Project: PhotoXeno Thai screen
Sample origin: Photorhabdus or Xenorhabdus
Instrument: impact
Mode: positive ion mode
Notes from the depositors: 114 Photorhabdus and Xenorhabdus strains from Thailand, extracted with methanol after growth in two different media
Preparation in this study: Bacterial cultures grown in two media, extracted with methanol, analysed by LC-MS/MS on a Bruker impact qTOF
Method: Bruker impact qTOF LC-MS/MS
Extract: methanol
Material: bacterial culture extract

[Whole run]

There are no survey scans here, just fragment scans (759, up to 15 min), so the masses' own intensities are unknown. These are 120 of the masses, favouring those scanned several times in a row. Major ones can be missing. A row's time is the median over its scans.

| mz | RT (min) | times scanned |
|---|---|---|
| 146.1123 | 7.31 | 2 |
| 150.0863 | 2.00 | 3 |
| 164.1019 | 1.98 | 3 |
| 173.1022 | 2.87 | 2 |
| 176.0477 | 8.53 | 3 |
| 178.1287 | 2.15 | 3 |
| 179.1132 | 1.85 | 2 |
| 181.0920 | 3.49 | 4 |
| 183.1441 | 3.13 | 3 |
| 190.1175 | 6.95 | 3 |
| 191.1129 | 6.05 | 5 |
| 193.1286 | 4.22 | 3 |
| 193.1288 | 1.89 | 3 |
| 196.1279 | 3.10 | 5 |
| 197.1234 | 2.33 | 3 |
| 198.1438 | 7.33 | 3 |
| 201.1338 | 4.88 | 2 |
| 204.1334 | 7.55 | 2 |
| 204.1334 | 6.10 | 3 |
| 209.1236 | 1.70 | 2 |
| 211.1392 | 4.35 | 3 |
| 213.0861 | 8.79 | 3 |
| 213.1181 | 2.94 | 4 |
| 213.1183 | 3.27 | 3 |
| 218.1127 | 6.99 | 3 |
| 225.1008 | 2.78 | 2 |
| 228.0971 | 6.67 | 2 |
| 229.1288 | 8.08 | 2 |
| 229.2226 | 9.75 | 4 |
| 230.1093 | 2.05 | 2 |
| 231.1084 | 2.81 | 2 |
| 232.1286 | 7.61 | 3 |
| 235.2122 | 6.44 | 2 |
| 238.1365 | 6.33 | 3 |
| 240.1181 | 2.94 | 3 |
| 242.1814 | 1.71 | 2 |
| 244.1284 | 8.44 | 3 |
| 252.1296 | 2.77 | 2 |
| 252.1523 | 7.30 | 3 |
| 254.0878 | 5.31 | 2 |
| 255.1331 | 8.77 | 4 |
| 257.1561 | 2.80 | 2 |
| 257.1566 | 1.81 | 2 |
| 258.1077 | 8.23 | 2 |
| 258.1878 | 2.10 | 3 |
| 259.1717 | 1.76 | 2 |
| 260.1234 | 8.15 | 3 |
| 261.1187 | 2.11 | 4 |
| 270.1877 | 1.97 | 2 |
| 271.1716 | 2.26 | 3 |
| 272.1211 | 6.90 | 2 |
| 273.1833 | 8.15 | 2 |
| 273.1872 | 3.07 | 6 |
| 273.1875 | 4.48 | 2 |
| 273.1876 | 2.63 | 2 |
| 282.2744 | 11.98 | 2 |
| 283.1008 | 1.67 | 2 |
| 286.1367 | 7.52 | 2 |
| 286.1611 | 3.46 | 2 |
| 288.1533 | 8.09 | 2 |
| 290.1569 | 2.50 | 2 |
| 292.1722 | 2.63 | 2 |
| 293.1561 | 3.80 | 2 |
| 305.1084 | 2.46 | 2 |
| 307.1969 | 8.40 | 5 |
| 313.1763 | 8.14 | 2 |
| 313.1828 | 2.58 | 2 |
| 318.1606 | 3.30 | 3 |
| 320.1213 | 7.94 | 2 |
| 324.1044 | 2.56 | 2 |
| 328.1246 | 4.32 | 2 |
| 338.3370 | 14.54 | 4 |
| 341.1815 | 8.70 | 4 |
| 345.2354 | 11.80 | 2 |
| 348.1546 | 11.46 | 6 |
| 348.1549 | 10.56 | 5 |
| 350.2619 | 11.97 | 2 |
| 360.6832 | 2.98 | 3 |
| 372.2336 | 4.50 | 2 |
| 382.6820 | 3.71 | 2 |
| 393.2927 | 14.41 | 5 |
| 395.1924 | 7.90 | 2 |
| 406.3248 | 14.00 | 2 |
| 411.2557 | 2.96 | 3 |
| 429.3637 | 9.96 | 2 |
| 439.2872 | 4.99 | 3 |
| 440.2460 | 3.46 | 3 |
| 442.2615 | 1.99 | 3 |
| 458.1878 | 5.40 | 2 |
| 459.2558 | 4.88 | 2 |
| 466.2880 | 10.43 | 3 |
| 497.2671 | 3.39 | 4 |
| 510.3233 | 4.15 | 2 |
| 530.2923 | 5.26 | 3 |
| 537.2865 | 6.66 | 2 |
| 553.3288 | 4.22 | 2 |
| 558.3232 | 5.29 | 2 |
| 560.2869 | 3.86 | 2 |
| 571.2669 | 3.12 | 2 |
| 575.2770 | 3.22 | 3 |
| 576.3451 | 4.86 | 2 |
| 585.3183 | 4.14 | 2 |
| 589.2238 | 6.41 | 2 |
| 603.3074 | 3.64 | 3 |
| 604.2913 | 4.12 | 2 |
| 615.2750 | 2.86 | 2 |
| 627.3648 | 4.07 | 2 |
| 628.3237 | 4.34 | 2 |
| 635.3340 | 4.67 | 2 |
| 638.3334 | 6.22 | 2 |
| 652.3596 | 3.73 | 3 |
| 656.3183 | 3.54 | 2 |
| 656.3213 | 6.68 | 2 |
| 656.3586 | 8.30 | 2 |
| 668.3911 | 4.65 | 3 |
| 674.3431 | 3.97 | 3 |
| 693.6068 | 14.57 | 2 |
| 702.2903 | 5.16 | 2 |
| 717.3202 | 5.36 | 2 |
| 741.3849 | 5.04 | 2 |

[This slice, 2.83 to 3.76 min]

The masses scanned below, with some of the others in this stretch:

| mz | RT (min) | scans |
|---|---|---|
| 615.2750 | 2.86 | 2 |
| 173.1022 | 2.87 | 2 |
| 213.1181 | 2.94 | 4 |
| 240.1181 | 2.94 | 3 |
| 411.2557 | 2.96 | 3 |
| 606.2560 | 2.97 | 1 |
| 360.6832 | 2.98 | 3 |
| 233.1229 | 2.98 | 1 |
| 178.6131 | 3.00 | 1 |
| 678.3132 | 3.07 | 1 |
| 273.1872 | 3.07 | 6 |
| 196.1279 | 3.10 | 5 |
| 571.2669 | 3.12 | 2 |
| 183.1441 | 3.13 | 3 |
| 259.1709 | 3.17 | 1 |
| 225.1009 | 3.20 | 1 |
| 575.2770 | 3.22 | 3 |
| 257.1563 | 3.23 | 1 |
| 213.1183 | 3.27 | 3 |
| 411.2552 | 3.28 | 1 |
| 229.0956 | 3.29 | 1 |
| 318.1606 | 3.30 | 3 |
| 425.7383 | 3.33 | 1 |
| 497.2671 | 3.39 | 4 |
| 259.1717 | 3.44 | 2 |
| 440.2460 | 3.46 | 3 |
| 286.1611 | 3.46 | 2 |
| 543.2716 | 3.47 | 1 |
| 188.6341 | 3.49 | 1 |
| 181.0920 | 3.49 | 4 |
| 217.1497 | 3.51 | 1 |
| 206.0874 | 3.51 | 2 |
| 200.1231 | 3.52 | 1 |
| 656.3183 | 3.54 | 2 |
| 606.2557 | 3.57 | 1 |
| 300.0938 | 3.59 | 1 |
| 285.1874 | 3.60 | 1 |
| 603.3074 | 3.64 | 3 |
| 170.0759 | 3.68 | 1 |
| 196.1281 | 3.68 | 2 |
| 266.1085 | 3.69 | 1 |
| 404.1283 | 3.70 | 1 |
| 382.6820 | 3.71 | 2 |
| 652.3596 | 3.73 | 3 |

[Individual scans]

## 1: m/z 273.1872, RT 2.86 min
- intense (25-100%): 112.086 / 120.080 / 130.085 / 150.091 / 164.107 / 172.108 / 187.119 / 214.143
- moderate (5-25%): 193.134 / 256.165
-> Tentative composition C12H25N4O3+. This scan alone may not settle the call.
Peaks: 112.086: C5H10N3+; 130.085: C6H12NO2+; 150.091: C9H12NO+; 164.107: C10H14NO+; 172.108: C7H14N3O2+; 187.119: C7H15N4O2+ (C5H10O lost); 193.134: C11H17N2O+; 214.143: C11H20NO3+ (CH5N3 lost); 256.165: C12H22N3O3+ (NH3 lost)

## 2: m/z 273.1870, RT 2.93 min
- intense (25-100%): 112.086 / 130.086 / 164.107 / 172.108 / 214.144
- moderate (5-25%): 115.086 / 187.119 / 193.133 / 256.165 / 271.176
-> Likely formula C12H24N4O3 ([M+H]+, ion C12H25N4O3+).
Peaks: 112.086: C5H10N3+; 115.086: C5H11N2O+; 130.086: C6H12NO2+; 164.107: C10H14NO+; 172.108: C7H14N3O2+; 187.119: C7H15N4O2+ (C5H10O lost); 193.133: C11H17N2O+; 214.144: C11H20NO3+ (CH5N3 lost); 256.165: C12H22N3O3+ (NH3 lost)

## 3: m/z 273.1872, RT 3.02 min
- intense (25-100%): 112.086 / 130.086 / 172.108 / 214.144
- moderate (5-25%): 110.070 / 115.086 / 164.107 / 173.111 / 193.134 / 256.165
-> Likely formula C12H24N4O3 ([M+H]+, ion C12H25N4O3+).
Peaks: 110.070: C5H8N3+; 112.086: C5H10N3+; 115.086: C5H11N2O+; 130.086: C6H12NO2+; 164.107: C10H14NO+; 172.108: C7H14N3O2+; 193.134: C11H17N2O+; 214.144: C11H20NO3+ (CH5N3 lost); 256.165: C12H22N3O3+ (NH3 lost)

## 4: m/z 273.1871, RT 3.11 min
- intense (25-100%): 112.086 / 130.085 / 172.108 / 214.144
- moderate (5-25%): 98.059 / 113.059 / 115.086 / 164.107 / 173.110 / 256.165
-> Likely formula C12H24N4O3 ([M+H]+, ion C12H25N4O3+).
Peaks: 98.059: C5H8NO+; 112.086: C5H10N3+; 113.059: C6H9O2+; 115.086: C5H11N2O+; 130.085: C6H12NO2+; 164.107: C10H14NO+; 172.108: C7H14N3O2+; 214.144: C11H20NO3+ (CH5N3 lost); 256.165: C12H22N3O3+ (NH3 lost)

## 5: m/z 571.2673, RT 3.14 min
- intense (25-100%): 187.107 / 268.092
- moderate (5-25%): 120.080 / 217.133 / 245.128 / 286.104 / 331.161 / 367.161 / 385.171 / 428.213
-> Tentative composition C24H39N6O10+. This scan alone may not settle the call.
Peaks: 187.107: C8H15N2O3+; 217.133: C13H17N2O+

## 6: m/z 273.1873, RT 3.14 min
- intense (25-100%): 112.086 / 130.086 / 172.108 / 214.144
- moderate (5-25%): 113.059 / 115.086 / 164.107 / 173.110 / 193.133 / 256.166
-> [M+H]+ of C12H24N4O3; a weak lead is CCCCC(=O)NC(CCCN=C(N)N)C(=O)OC or something close to it. Likely class: Carboxylic acids and derivatives.
Peaks: 112.086: C5H10N3+; 113.059: C6H9O2+; 115.086: C5H11N2O+; 130.086: C6H12NO2+; 164.107: C10H14NO+; 172.108: C7H14N3O2+; 193.133: C11H17N2O+; 214.144: C11H20NO3+ (CH5N3 lost); 256.166: C12H22N3O3+ (NH3 lost)
Structure candidates for C12H24N4O3 [M+H]+, most likely first: CCCCC(=O)NC(CCCN=C(N)N)C(=O)OC 0.28; other 0.72

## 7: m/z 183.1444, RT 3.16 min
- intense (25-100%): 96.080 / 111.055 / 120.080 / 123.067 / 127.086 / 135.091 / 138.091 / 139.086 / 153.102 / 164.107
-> No formula scored well. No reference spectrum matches.

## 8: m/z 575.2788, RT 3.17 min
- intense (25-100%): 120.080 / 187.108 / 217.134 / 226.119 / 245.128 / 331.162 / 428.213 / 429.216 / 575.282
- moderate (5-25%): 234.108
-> [M+H]+ of C27H38N6O8; probably NC(=O)CCC(NC(=O)C1CCCN1C(=O)C1CCCN1C(=O)C(N)Cc1ccccc1)C(=O)NC(CO)C(=O)O or a near isomer. Likely class: Polypeptides.
Peaks: 187.108: C8H15N2O3+; 217.134: C13H17N2O+; 226.119: C10H16N3O3+; 234.108: C8H16N3O5+; 575.282: C27H39N6O8+ (precursor)

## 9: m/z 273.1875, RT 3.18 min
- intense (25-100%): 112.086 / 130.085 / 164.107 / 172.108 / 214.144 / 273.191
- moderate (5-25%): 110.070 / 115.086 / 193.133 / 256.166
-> Likely formula C12H24N4O3 ([M+H]+, ion C12H25N4O3+).
Peaks: 110.070: C5H8N3+; 112.086: C5H10N3+; 115.086: C5H11N2O+; 130.085: C6H12NO2+; 164.107: C10H14NO+; 172.108: C7H14N3O2+; 193.133: C11H17N2O+; 214.144: C11H20NO3+ (CH5N3 lost); 256.166: C12H22N3O3+ (NH3 lost); 273.191: C12H25N4O3+ (precursor)

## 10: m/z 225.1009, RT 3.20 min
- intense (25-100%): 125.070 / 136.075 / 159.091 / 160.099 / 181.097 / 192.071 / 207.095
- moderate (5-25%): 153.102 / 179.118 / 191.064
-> Tentative composition C14H13N2O+.
Peaks: 125.070: C6H9N2O+; 136.075: C8H10NO+ (C6H3N lost); 159.091: C10H11N2+ (C4H2O lost)

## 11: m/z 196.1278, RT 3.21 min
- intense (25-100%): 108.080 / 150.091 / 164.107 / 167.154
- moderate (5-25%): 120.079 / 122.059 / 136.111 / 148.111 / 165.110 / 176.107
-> No formula scored well. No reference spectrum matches.

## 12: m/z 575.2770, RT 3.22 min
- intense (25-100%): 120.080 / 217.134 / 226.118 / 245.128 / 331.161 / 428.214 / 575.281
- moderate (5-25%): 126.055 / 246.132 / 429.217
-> [M+H]+ of C27H38N6O8; probably NC(=O)CCC(NC(=O)C1CCCN1C(=O)C1CCCN1C(=O)C(N)Cc1ccccc1)C(=O)NC(CO)C(=O)O or a near isomer.
Peaks: 126.055: C6H8NO2+; 217.134: C13H17N2O+; 226.118: C10H16N3O3+; 245.128: C14H17N2O2+; 575.281: C27H39N6O8+ (precursor)

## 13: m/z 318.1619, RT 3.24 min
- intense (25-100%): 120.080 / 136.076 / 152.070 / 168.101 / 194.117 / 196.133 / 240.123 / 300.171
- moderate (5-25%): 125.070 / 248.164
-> Tentative composition C13H24N3O6+. The call may need more than this one scan.
Peaks: 125.070: C6H9N2O+; 136.076: C8H10NO+; 152.070: C8H10NO2+; 168.101: C9H14NO2+; 194.117: C11H16NO2+; 196.133: C11H18NO2+; 240.123: C12H18NO4+ (CH6N2O2 lost)

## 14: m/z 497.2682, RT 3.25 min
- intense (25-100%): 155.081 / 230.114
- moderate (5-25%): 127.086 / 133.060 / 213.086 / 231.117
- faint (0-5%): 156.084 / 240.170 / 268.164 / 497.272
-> [M+H]+ of C22H36N6O7; a weak lead is CCC(C)C(NC(=O)C1CCCN1C(=O)CN)C(=O)N1CCCC1C(=O)NC(CC(N)=O)C(=O)O or something close to it. Likely class: Polypeptides.
Peaks: 127.086: C6H11N2O+; 133.060: C4H9N2O3+; 155.081: C7H11N2O2+; 240.170: C12H22N3O2+; 497.272: C22H37N6O7+ (precursor)

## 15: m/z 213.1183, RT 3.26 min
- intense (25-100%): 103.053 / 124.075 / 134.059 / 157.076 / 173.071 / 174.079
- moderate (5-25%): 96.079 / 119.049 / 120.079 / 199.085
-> No formula scored well. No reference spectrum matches.

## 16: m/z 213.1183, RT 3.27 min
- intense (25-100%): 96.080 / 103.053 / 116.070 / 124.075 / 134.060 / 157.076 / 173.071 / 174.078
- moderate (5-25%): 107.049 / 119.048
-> By mass alone: 116.070 C5H10NO2+. No formula scored well. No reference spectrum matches.

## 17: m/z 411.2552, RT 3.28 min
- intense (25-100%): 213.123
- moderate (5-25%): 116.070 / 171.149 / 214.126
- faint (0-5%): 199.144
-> [M+H]+ of C20H34N4O5; probably CC(C)C(N)C(=O)NC(C(=O)N1CCCC1C(=O)N1CCCC1C(=O)O)C(C)C or a near isomer. Likely class: Polypeptides.
Peaks: 116.070: C5H10NO2+; 171.149: C9H19N2O+; 213.123: C10H17N2O3+

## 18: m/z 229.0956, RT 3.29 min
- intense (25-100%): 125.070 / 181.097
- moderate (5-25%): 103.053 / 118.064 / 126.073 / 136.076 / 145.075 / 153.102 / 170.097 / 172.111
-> Formula candidates: C13H13N2O2+, score 0.77. If C13H13N2O2+: assigned product ions: 170.097 C12H12N+, 145.075 C9H9N2+, 136.076 C8H10NO+, 125.070 C6H9N2O+, 118.064 C8H8N+, 103.053 C8H7+. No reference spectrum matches.

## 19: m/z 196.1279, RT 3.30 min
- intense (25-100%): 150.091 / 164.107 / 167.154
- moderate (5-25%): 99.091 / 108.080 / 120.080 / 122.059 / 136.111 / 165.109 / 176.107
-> No formula scored well. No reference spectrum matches.

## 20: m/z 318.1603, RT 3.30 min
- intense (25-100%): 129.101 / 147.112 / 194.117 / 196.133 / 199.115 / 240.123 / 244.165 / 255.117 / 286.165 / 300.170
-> No formula scored well. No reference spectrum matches.

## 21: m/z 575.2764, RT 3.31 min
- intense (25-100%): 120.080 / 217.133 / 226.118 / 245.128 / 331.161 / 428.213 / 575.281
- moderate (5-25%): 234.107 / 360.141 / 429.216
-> [M+H]+ of C27H38N6O8; probably NC(=O)CCC(NC(=O)C1CCCN1C(=O)C1CCCN1C(=O)C(N)Cc1ccccc1)C(=O)NC(CO)C(=O)O or a near isomer. Likely class: Polypeptides.
Peaks: 217.133: C13H17N2O+; 226.118: C10H16N3O3+; 234.107: C8H16N3O5+; 575.281: C27H39N6O8+ (precursor)

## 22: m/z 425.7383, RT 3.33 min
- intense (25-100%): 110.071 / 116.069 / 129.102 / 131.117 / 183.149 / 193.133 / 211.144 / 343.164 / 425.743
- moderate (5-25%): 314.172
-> By mass alone: 116.069 C5H10NO2+. No formula scored well. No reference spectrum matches.

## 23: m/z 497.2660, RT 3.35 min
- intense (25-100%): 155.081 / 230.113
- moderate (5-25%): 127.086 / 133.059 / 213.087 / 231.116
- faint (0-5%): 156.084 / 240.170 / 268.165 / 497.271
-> [M+H]+ of C22H36N6O7; a weak lead is CCC(C)C(NC(=O)C1CCCN1C(=O)CN)C(=O)N1CCCC1C(=O)NC(CC(N)=O)C(=O)O or something close to it. Likely class: Polypeptides.
Peaks: 127.086: C6H11N2O+; 133.059: C4H9N2O3+; 155.081: C7H11N2O2+; 230.113: C9H16N3O4+; 497.271: C22H37N6O7+ (precursor)

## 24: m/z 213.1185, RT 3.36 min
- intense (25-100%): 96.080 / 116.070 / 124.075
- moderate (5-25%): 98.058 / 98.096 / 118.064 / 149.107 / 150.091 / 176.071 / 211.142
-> By mass alone: 116.070 C5H10NO2+, 98.096 C6H12N+. No formula scored well. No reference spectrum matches.

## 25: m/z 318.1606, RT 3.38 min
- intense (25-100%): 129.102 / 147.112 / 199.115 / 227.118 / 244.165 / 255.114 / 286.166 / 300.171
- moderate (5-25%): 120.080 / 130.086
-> Tentative composition C13H24N3O6+. The call may need more than this one scan.

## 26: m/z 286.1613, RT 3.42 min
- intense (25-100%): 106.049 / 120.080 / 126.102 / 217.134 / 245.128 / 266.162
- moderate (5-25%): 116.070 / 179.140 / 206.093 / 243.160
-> By mass alone: 116.070 C5H10NO2+, 106.049 C3H8NO3+. No formula scored well. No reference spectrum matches.

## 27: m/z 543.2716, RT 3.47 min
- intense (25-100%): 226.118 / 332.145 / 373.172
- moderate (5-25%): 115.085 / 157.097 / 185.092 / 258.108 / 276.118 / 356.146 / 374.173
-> Tentative composition C23H39N6O9+.
Peaks: 115.085: C5H11N2O+; 157.097: C7H13N2O2+; 185.092: C8H13N2O3+; 226.118: C10H16N3O3+

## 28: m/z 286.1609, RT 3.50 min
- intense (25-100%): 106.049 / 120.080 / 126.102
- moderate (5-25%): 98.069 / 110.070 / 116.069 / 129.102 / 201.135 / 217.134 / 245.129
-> By mass alone: 116.069 C5H10NO2+, 106.049 C3H8NO3+. No formula scored well. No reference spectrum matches.

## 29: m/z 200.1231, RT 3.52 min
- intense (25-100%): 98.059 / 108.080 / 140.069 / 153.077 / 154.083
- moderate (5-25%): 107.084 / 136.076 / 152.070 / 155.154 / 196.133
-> Losses from the precursor: C2H6O to 154.083. No formula scored well. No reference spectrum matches.

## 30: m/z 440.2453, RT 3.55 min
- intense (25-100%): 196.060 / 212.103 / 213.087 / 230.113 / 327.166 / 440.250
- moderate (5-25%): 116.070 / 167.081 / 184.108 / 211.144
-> Likely formula C20H33N5O6 ([M+H]+, ion C20H34N5O6+).
Peaks: 116.070: C5H10NO2+; 167.081: C8H11N2O2+; 184.108: C8H14N3O2+; 211.144: C11H19N2O2+; 212.103: C9H14N3O3+; 213.087: C9H13N2O4+; 230.113: C9H16N3O4+; 440.250: C20H34N5O6+ (precursor)
Structure candidates for C20H33N5O6 [M+H]+, most likely first: CCC(C)C(N)C(=O)N1CCCC1C(=O)NC(CC(N)=O)C(=O)N1CCCC1C(=O)O (in silico) 0.07; CC(C)CC(N)C(=O)N1CCCC1C(=O)NC(CC(N)=O)C(=O)N1CCCC1C(=O)O (in silico) 0.05; other 0.88

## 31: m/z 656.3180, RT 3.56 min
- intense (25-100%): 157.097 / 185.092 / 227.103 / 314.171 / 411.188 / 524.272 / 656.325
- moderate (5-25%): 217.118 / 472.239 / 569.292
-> [M+H]+ of C28H45N7O11; a weak lead is CCC(C)C(NC(=O)C(CCC(=O)O)NC(=O)C1CCCN1C(=O)C1CCCN1C(=O)C(N)CO)C(=O)NC(CC(N)=O)C(=O)O or something close to it. Likely class: Polypeptides.
Peaks: 157.097: C7H13N2O2+; 185.092: C8H13N2O3+; 524.272: C24H38N5O8+; 569.292: C25H41N6O9+ (C3H5NO2 lost); 656.325: C28H46N7O11+ (precursor)
Structure candidates for C28H45N7O11 [M+H]+, most likely first: CCC(C)C(NC(=O)C(CCC(=O)O)NC(=O)C1CCCN1C(=O)C1CCCN1C(=O)C(N)CO)C(=O)NC(CC(N)=O)C(=O)O 0.20; other 0.80

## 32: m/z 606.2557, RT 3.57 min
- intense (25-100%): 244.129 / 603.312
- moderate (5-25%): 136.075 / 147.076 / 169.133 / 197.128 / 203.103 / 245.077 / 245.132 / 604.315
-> Tentative composition C24H40N5O13+. This scan alone may not settle the call.
Peaks: 136.075: C8H10NO+; 147.076: C5H11N2O3+; 169.133: C9H17N2O+; 197.128: C10H17N2O2+; 203.103: C8H15N2O4+

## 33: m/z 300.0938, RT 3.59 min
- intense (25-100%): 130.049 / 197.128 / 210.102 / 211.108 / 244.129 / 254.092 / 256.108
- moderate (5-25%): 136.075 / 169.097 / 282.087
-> Formula candidates: C15H14N3O4+, score 0.18. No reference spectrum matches.

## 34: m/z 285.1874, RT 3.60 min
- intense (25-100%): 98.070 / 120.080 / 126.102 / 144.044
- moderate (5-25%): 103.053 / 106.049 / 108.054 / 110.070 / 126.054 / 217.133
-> No formula scored well. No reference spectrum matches.

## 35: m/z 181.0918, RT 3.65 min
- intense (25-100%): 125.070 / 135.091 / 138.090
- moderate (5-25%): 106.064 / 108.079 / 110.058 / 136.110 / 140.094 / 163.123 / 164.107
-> No formula scored well. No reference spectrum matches.

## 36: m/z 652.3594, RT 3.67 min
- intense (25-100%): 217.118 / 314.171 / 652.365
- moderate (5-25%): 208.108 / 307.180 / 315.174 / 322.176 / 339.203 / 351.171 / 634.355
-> Likely formula C30H49N7O9 ([M+H]+, ion C30H50N7O9+). Likely class: Polypeptides.
Peaks: 307.180: C20H23N2O+; 634.355: C30H48N7O8+ (H2O lost); 652.365: C30H50N7O9+ (precursor)
Structure candidates for C30H49N7O9 [M+H]+, most likely first: CC(C)CC(NC(=O)C1CCCN1C(=O)C(N)CCC(N)=O)C(=O)N1CCCC1C(=O)N1CCCC1C(=O)NC(C(=O)O)C(C)O (in silico) 0.16; other 0.84

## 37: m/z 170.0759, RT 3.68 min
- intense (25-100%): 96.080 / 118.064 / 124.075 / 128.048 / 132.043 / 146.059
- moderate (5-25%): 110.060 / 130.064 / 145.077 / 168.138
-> No formula scored well. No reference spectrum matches.

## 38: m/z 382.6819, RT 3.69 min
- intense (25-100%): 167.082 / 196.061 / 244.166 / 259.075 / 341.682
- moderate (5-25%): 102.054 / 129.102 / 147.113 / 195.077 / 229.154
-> By mass alone: 102.054 C4H8NO2+. No formula scored well. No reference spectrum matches.

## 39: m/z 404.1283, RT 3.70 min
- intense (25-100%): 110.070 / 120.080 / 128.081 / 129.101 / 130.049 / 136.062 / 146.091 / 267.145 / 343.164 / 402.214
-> No formula scored well. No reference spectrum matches.

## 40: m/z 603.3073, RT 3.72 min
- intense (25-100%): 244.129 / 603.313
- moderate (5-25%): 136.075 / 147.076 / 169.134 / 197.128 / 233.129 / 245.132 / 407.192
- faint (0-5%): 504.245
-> [M+H]+ of C29H42N6O8; probably CC(C)C(N)C(=O)N1CCCC1C(=O)NC(Cc1ccc(O)cc1)C(=O)N1CCCC1C(=O)NC(CCC(N)=O)C(=O)O or a near isomer. Likely class: Polypeptides.
Peaks: 136.075: C8H10NO+; 147.076: C5H11N2O3+; 169.134: C9H17N2O+; 197.128: C10H17N2O2+; 504.245: C24H34N5O7+ (C5H9NO lost); 603.313: C29H43N6O8+ (precursor)

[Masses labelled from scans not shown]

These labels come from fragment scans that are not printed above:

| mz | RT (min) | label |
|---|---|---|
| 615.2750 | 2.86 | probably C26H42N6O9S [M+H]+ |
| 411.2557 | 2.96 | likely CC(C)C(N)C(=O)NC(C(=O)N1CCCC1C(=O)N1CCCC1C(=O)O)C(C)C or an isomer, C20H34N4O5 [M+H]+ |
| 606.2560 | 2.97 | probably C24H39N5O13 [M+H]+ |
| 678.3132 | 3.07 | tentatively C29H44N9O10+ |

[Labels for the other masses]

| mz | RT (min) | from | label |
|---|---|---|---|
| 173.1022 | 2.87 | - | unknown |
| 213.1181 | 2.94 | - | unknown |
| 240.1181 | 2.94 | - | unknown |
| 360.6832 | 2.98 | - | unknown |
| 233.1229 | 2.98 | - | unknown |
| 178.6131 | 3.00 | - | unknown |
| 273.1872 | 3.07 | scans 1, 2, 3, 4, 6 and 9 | tentatively CCCCC(=O)NC(CCCN=C(N)N)C(=O)OC or an isomer, C12H24N4O3 [M+H]+ |
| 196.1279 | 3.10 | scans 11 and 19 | unknown |
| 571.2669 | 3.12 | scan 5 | tentatively C24H39N6O10+ |
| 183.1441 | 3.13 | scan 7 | unknown |
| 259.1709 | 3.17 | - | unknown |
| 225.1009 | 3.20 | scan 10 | tentatively C14H13N2O+ |
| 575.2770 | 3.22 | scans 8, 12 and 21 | likely NC(=O)CCC(NC(=O)C1CCCN1C(=O)C1CCCN1C(=O)C(N)Cc1ccccc1)C(=O)NC(CO)C(=O)O or an isomer, C27H38N6O8 [M+H]+ |
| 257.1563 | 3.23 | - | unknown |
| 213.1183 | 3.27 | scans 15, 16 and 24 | unknown |
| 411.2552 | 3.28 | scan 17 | likely CC(C)C(N)C(=O)NC(C(=O)N1CCCC1C(=O)N1CCCC1C(=O)O)C(C)C or an isomer, C20H34N4O5 [M+H]+ |
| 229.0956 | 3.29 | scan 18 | unknown |
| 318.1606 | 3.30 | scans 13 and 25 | tentatively C13H24N3O6+ |
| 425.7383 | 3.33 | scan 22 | unknown |
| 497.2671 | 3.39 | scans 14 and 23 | tentatively CCC(C)C(NC(=O)C1CCCN1C(=O)CN)C(=O)N1CCCC1C(=O)NC(CC(N)=O)C(=O)O or an isomer, C22H36N6O7 [M+H]+ |
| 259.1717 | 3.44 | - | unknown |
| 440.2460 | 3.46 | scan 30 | probably C20H33N5O6 [M+H]+ |
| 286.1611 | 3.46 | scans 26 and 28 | unknown |
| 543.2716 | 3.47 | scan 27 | tentatively C23H39N6O9+ |
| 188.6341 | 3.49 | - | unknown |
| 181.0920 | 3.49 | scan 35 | unknown |
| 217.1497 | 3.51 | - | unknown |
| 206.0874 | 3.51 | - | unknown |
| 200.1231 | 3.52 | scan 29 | unknown |
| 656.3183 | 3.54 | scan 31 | tentatively CCC(C)C(NC(=O)C(CCC(=O)O)NC(=O)C1CCCN1C(=O)C1CCCN1C(=O)C(N)CO)C(=O)NC(CC(N)=O)C(=O)O or an isomer, C28H45N7O11 [M+H]+ |
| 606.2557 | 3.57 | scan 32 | tentatively C24H40N5O13+ |
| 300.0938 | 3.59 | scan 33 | unknown |
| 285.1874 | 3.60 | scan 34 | unknown |
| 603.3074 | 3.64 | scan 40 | likely CC(C)C(N)C(=O)N1CCCC1C(=O)NC(Cc1ccc(O)cc1)C(=O)N1CCCC1C(=O)NC(CCC(N)=O)C(=O)O or an isomer, C29H42N6O8 [M+H]+ |
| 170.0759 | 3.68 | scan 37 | unknown |
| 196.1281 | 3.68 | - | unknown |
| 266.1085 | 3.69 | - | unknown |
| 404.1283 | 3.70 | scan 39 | unknown |
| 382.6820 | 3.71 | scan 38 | unknown |
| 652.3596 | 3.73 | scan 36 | probably C30H49N7O9 [M+H]+ |